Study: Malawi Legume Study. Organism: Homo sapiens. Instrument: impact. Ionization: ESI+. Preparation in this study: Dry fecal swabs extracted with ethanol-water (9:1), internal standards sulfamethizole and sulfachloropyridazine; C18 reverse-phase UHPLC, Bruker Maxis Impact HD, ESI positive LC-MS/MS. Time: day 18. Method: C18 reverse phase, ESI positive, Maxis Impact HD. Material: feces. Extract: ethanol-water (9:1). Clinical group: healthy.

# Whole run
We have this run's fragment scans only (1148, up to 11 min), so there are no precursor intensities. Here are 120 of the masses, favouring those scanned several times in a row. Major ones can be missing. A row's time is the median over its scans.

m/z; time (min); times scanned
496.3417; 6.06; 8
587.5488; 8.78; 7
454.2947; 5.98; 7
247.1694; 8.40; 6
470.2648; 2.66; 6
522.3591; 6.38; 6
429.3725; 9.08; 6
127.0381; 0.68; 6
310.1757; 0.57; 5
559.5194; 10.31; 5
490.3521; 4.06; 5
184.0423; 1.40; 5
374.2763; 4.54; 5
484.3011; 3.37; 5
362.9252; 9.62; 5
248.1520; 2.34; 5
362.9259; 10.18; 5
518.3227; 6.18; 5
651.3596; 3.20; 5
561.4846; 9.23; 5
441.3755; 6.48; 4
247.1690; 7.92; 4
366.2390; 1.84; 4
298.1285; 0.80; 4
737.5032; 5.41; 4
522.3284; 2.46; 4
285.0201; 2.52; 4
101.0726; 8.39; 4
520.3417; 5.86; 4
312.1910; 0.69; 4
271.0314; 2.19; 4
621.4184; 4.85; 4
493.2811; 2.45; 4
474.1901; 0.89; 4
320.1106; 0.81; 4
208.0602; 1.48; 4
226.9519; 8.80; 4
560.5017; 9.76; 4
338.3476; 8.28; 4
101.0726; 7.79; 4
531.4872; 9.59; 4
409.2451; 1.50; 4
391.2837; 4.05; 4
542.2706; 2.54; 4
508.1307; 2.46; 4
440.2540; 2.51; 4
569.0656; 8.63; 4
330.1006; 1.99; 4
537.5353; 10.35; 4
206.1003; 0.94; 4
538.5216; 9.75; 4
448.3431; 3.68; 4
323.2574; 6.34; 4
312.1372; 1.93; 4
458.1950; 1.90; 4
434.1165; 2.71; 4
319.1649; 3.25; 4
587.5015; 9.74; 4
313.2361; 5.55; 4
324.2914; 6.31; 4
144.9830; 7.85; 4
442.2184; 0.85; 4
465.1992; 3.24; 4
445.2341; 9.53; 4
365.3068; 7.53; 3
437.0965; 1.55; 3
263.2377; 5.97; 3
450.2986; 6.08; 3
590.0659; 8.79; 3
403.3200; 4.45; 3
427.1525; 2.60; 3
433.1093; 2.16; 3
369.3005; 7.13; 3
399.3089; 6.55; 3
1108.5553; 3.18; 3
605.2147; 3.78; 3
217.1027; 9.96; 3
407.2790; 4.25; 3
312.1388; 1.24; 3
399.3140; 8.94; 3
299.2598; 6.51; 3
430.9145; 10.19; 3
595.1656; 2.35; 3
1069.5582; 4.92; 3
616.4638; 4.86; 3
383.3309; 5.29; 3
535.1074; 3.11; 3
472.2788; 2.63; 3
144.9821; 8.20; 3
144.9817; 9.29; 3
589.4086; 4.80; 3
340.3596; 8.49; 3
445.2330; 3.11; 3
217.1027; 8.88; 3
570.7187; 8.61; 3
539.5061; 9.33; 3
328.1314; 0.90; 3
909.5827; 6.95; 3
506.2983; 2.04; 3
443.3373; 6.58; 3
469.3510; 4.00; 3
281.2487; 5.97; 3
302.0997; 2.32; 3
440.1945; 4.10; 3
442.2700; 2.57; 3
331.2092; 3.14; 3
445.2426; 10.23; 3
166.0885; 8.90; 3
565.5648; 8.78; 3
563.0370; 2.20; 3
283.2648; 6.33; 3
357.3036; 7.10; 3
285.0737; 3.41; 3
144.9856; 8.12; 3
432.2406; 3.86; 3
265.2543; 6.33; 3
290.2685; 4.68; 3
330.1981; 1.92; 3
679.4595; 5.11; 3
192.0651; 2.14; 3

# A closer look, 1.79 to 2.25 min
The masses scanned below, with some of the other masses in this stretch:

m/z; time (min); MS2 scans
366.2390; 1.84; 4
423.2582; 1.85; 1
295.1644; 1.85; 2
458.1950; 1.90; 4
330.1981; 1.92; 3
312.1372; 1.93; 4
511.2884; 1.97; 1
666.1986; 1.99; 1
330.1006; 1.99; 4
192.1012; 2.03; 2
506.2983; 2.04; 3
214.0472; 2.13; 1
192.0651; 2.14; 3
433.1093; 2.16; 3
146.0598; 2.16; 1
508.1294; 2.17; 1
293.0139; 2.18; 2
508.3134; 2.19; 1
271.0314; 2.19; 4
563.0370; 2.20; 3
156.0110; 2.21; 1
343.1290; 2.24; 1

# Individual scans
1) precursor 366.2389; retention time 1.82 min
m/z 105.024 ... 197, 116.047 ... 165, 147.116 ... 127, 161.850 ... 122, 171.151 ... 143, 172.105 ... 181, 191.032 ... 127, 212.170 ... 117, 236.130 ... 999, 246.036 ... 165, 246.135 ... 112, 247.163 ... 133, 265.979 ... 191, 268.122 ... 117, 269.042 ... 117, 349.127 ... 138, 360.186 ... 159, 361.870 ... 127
Composition C19H32N3O4+; not identified further. A better scan would help confirm this.

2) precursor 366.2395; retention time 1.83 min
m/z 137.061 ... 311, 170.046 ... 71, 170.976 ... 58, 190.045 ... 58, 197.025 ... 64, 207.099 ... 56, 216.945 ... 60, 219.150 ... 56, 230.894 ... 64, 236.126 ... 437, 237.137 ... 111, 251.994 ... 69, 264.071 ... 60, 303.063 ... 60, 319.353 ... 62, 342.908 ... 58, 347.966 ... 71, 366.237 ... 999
Composition C19H32N3O4+; not identified further. A better scan would help confirm this.

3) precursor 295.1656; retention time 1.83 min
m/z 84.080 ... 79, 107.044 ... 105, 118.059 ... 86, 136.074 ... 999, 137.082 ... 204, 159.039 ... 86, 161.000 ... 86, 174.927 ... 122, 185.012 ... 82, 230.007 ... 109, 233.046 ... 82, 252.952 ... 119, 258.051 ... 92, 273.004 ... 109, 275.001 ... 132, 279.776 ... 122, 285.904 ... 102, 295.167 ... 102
C15H23N2O4+; most likely C15H22N2O4 as [M+H]+. No structure assigned. (p = 0.92).
Peak formulas, by exact mass: 84.080 C5H10N+; 107.044 C2H7N2O3+; 137.082 C5H13O4+; 159.039 C5H7N2O4+; 295.167 C15H23N2O4+ (precursor)

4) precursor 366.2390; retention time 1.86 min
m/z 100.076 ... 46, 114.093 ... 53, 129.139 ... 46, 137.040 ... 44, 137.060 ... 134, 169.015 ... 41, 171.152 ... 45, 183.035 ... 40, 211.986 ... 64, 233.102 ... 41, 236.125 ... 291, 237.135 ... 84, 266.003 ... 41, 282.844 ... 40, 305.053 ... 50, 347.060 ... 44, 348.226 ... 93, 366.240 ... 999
Composition C19H32N3O4+; not identified further. A better scan would help confirm this.

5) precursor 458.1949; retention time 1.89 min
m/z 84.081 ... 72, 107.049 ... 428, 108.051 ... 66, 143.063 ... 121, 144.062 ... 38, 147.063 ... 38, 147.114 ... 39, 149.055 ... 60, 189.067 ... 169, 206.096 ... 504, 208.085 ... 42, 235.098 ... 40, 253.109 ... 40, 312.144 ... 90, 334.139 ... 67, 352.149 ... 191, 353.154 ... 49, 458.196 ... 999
By mass alone: 84.081 C5H10N+. Formula candidates: C20H32N3O7S+ 0.10. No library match.

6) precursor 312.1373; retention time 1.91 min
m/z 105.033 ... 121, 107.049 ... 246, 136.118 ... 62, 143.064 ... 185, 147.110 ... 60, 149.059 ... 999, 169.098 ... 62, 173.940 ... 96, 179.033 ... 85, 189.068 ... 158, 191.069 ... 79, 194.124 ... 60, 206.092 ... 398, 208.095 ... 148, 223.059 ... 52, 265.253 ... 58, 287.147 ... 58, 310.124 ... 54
Formula candidates: C14H22N3O3S+ 0.26. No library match.

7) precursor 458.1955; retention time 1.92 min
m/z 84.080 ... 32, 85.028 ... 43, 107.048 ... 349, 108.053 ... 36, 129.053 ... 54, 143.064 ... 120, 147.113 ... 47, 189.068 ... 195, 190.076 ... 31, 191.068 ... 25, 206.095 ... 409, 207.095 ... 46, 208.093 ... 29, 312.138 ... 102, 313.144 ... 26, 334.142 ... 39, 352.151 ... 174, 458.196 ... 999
Mass differences fit C6H10O4 to 312.138. By mass alone: 84.080 C5H10N+. Formula candidates: C20H32N3O7S+ 0.09. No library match.

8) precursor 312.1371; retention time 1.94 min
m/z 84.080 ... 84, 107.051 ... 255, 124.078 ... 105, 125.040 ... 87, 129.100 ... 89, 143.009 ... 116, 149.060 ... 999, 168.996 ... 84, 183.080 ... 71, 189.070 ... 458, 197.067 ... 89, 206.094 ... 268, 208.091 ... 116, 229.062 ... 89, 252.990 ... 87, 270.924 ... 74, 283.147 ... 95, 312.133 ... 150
By mass alone: 84.080 C5H10N+. Formula: undetermined. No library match.

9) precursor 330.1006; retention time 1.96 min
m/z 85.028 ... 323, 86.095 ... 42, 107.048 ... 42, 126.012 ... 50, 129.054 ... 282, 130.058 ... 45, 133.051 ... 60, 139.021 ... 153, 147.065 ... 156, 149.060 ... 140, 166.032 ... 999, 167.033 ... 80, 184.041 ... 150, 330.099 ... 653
Tentative composition C14H20NO6S+. (p = 0.64).
Peak formulas, by exact mass: 85.028 C4H5O2+; 129.054 C6H9O3+; 139.021 C7H7OS+; 147.065 C6H11O4+; 149.060 C9H9O2+; 166.032 C8H8NOS+; 330.099 C14H20NO6S+ (precursor)

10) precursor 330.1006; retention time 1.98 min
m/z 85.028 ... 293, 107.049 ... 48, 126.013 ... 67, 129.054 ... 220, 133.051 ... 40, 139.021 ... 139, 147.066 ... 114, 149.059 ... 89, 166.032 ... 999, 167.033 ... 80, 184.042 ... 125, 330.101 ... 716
Tentative composition C14H20NO6S+. (p = 0.64).
Peak formulas, by exact mass: 85.028 C4H5O2+; 107.049 C7H7O+; 129.054 C6H9O3+; 133.051 C5H9O4+; 139.021 C7H7OS+; 147.066 C6H11O4+; 149.059 C9H9O2+; 166.032 C8H8NOS+; 184.042 C8H10NO2S+; 330.101 C14H20NO6S+ (precursor)

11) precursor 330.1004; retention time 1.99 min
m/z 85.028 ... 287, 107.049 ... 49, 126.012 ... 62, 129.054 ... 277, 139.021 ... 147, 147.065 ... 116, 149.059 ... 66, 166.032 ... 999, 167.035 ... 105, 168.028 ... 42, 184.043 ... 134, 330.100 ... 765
Tentative composition C14H20NO6S+. (p = 0.64).
Peak formulas, by exact mass: 85.028 C4H5O2+; 107.049 C7H7O+; 129.054 C6H9O3+; 139.021 C7H7OS+; 147.065 C6H11O4+; 149.059 C9H9O2+; 166.032 C8H8NOS+; 184.043 C8H10NO2S+; 330.100 C14H20NO6S+ (precursor)

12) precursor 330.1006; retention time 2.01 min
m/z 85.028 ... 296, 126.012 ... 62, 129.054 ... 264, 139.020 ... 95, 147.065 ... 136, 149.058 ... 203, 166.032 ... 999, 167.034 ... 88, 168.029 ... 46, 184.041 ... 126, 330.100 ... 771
Tentative composition C14H20NO6S+. (p = 0.64).
Peak formulas, by exact mass: 85.028 C4H5O2+; 129.054 C6H9O3+; 139.020 C7H7OS+; 147.065 C6H11O4+; 166.032 C8H8NOS+; 168.029 C7H6NO4+; 184.041 C8H10NO2S+; 330.100 C14H20NO6S+ (precursor)

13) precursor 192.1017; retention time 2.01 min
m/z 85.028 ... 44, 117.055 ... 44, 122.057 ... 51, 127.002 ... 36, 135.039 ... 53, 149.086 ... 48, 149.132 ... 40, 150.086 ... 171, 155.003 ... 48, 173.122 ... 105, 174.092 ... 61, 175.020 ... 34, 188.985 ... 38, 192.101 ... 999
Tentative composition C11H14NO2+.

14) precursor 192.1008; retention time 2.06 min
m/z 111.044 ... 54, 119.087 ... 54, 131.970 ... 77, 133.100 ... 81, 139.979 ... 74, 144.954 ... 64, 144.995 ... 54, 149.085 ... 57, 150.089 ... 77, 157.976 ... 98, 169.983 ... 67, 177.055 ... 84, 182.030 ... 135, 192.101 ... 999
Tentative composition C11H14NO2+. A better scan would help confirm this.

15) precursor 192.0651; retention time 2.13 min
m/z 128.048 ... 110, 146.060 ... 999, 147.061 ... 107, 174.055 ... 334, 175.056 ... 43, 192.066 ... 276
Likely (2-oxo-2,3-dihydro-1H-indol-3-yl)acetic acid, O=C(O)CC1C(O)=Nc2ccccc21 (C10H9NO3, [M+H]+). (p = 0.78).
Possible structures for C10H9NO3 [M+H]+ (probability): (2-oxo-2,3-dihydro-1H-indol-3-yl)acetic acid, O=C(O)CC1C(O)=Nc2ccccc21 0.78; 4-hydroxy-1,2-dihydroquinoline-2-carboxylic acid, O=C(O)C1C=C(O)c2ccccc2N1 0.03; other 0.19
Peak formulas, by exact mass: 128.048 C9H6N+; 146.060 C9H8NO+; 174.055 C10H8NO2+; 192.066 C10H10NO3+ (precursor)

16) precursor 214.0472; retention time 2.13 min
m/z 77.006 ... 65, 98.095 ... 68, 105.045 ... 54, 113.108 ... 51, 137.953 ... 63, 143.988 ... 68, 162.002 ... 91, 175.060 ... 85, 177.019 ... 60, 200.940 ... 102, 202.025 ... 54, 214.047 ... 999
Elutes with scan 15, and together they fit one molecule, C10H9NO3, as [M+H]+ there and [M+Na]+ here. That would make the ion C10H9NNaO3+.

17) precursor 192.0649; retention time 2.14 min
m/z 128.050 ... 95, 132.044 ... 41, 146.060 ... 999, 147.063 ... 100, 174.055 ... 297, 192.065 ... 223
Likely (2-oxo-2,3-dihydro-1H-indol-3-yl)acetic acid, O=C(O)CC1C(O)=Nc2ccccc21 (C10H9NO3, [M+H]+). (p = 0.78).
Possible structures for C10H9NO3 [M+H]+ (probability): (2-oxo-2,3-dihydro-1H-indol-3-yl)acetic acid, O=C(O)CC1C(O)=Nc2ccccc21 0.78; 4-hydroxy-1,2-dihydroquinoline-2-carboxylic acid, O=C(O)C1C=C(O)c2ccccc2N1 0.03; other 0.19
Peak formulas, by exact mass: 128.050 C9H6N+; 132.044 C8H6NO+; 146.060 C9H8NO+; 174.055 C10H8NO2+; 192.065 C10H10NO3+ (precursor)

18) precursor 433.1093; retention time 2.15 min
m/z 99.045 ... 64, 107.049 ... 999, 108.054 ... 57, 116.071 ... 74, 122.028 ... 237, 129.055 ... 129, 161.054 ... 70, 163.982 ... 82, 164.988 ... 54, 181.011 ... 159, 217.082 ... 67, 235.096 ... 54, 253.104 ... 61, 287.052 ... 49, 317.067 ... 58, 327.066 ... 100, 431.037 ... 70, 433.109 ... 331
By mass alone: 116.071 C5H10NO2+, 99.045 C5H7O2+. Formula: undetermined. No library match.

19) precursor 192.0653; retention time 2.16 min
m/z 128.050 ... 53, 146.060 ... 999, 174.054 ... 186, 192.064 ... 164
Likely (2-oxo-2,3-dihydro-1H-indol-3-yl)acetic acid, O=C(O)CC1C(O)=Nc2ccccc21 (C10H9NO3, [M+H]+). (p = 0.78).
Possible structures for C10H9NO3 [M+H]+ (probability): (2-oxo-2,3-dihydro-1H-indol-3-yl)acetic acid, O=C(O)CC1C(O)=Nc2ccccc21 0.78; 4-hydroxy-1,2-dihydroquinoline-2-carboxylic acid, O=C(O)C1C=C(O)c2ccccc2N1 0.03; other 0.19
Peak formulas, by exact mass: 128.050 C9H6N+; 146.060 C9H8NO+; 174.054 C10H8NO2+; 192.064 C10H10NO3+ (precursor)

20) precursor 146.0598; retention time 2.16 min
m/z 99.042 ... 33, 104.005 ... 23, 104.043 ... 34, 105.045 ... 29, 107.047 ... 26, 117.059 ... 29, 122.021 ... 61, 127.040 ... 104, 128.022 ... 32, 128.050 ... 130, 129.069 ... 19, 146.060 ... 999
Composition C9H8NO+; not identified further. Possibly formed in the source.

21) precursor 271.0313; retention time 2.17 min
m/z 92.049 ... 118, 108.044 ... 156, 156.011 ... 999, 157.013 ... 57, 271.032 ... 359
Level 2: sulfamethizole | C9H10N4O2S2 | [M+H]+ | Cc1nnc(NS(=O)(=O)c2ccc(N)cc2)s1.
Peak formulas, by exact mass: 92.049 C6H6N+; 108.044 C6H6NO+; 156.011 C6H6NO2S+; 271.032 C9H11N4O2S2+ (precursor)

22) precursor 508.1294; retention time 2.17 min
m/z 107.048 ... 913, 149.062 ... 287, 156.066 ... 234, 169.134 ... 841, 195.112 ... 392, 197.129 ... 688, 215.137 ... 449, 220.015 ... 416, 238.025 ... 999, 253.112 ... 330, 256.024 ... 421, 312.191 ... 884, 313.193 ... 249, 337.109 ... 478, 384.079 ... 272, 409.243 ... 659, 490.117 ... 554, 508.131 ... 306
Mass differences fit H2O to 490.117. By mass alone: 169.134 C9H17N2O+. Formula: undetermined. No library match.

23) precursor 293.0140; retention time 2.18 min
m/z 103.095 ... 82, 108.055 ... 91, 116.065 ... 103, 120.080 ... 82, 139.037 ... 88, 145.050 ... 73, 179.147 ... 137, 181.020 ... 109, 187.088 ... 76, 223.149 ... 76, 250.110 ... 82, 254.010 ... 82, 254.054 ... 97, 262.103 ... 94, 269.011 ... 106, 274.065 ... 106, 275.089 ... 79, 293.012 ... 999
Comes out with scan 21, and the two masses fit one molecule, C9H10N4O2S2, as [M+H]+ there and [M+Na]+ here. The ion is then C9H10N4NaO2S2+.

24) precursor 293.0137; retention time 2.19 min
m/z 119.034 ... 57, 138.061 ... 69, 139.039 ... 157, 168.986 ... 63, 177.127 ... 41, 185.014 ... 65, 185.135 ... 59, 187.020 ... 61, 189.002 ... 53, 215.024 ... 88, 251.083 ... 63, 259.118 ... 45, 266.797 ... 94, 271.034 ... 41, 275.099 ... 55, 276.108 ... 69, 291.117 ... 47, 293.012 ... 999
Comes out with scan 21, and the two masses fit one molecule, C9H10N4O2S2, as [M+H]+ there and [M+Na]+ here. That would make the ion C9H10N4NaO2S2+.

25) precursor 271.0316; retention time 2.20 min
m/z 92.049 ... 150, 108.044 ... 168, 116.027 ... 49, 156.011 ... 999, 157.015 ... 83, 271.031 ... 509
C9H10N4O2S2, seen as [M+H]+. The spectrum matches sulfamethizole, Cc1nnc(NS(=O)(=O)c2ccc(N)cc2)s1 (MSI level 2). Isomers are not excluded.
Peak formulas, by exact mass: 92.049 C6H6N+; 108.044 C6H6NO+; 116.027 C3H6N3S+; 156.011 C6H6NO2S+; 271.031 C9H11N4O2S2+ (precursor)

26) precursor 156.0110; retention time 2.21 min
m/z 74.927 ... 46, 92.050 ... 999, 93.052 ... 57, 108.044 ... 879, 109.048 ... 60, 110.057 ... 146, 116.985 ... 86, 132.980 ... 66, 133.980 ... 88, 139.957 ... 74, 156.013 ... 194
Likely Sulfanilic acid, Nc1ccc(S(=O)(=O)O)cc1 (C6H7NO3S, [M+H-H2O]+). (p = 0.85).
Possible structures for C6H7NO3S [M+H-H2O]+ (probability): Sulfanilic acid, Nc1ccc(S(=O)(=O)O)cc1 0.85; other 0.15
Peak formulas, by exact mass: 92.050 C6H6N+; 108.044 C6H6NO+; 156.013 C6H6NO2S+ (precursor)

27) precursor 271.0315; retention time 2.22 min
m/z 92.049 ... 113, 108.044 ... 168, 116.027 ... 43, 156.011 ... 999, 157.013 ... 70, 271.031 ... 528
Putatively sulfamethizole (C9H10N4O2S2, [M+H]+): Cc1nnc(NS(=O)(=O)c2ccc(N)cc2)s1.
Peak formulas, by exact mass: 92.049 C6H6N+; 108.044 C6H6NO+; 116.027 C3H6N3S+; 156.011 C6H6NO2S+; 271.031 C9H11N4O2S2+ (precursor)

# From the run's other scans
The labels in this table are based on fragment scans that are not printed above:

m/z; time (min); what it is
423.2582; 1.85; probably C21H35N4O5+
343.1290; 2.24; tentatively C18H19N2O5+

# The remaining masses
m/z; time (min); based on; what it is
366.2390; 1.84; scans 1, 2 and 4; probably C19H32N3O4+
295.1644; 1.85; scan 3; probably C15H22N2O4 [M+H]+
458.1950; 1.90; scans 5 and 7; not assigned
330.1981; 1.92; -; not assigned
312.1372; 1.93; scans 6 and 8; not assigned
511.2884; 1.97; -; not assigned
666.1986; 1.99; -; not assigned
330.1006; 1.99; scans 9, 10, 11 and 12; tentatively C14H20NO6S+
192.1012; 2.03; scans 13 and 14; tentatively C11H14NO2+
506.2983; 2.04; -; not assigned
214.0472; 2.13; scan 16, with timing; probably [M+Na]+ of the molecule that gives 192.0651 (likely (2-oxo-2,3-dihydro-1H-indol-3-yl)acetic acid)
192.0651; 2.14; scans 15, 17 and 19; likely (2-oxo-2,3-dihydro-1H-indol-3-yl)acetic acid, C10H9NO3 [M+H]+
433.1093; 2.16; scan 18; not assigned
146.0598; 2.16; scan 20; probably C9H8NO+
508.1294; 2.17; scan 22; not assigned
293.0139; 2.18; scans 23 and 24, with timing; probably [M+Na]+ of the molecule that gives 271.0314 (putatively sulfamethizole), often an added standard
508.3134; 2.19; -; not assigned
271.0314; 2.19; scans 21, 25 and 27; putatively sulfamethizole, C9H10N4O2S2 [M+H]+, often an added standard
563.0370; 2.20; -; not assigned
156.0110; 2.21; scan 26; likely Sulfanilic acid, C6H7NO3S [M+H-H2O]+, usually a lab contaminant

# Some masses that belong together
- At 2.14 min, 2 masses probably come from one molecule, likely (2-oxo-2,3-dihydro-1H-indol-3-yl)acetic acid (C10H9NO3): 192.0651 [M+H]+ and 214.0472 [M+Na]+.
- At 2.19 min, 2 masses probably come from one molecule, putatively sulfamethizole (C9H10N4O2S2), often an added standard: 271.0314 [M+H]+ and 293.0139 [M+Na]+.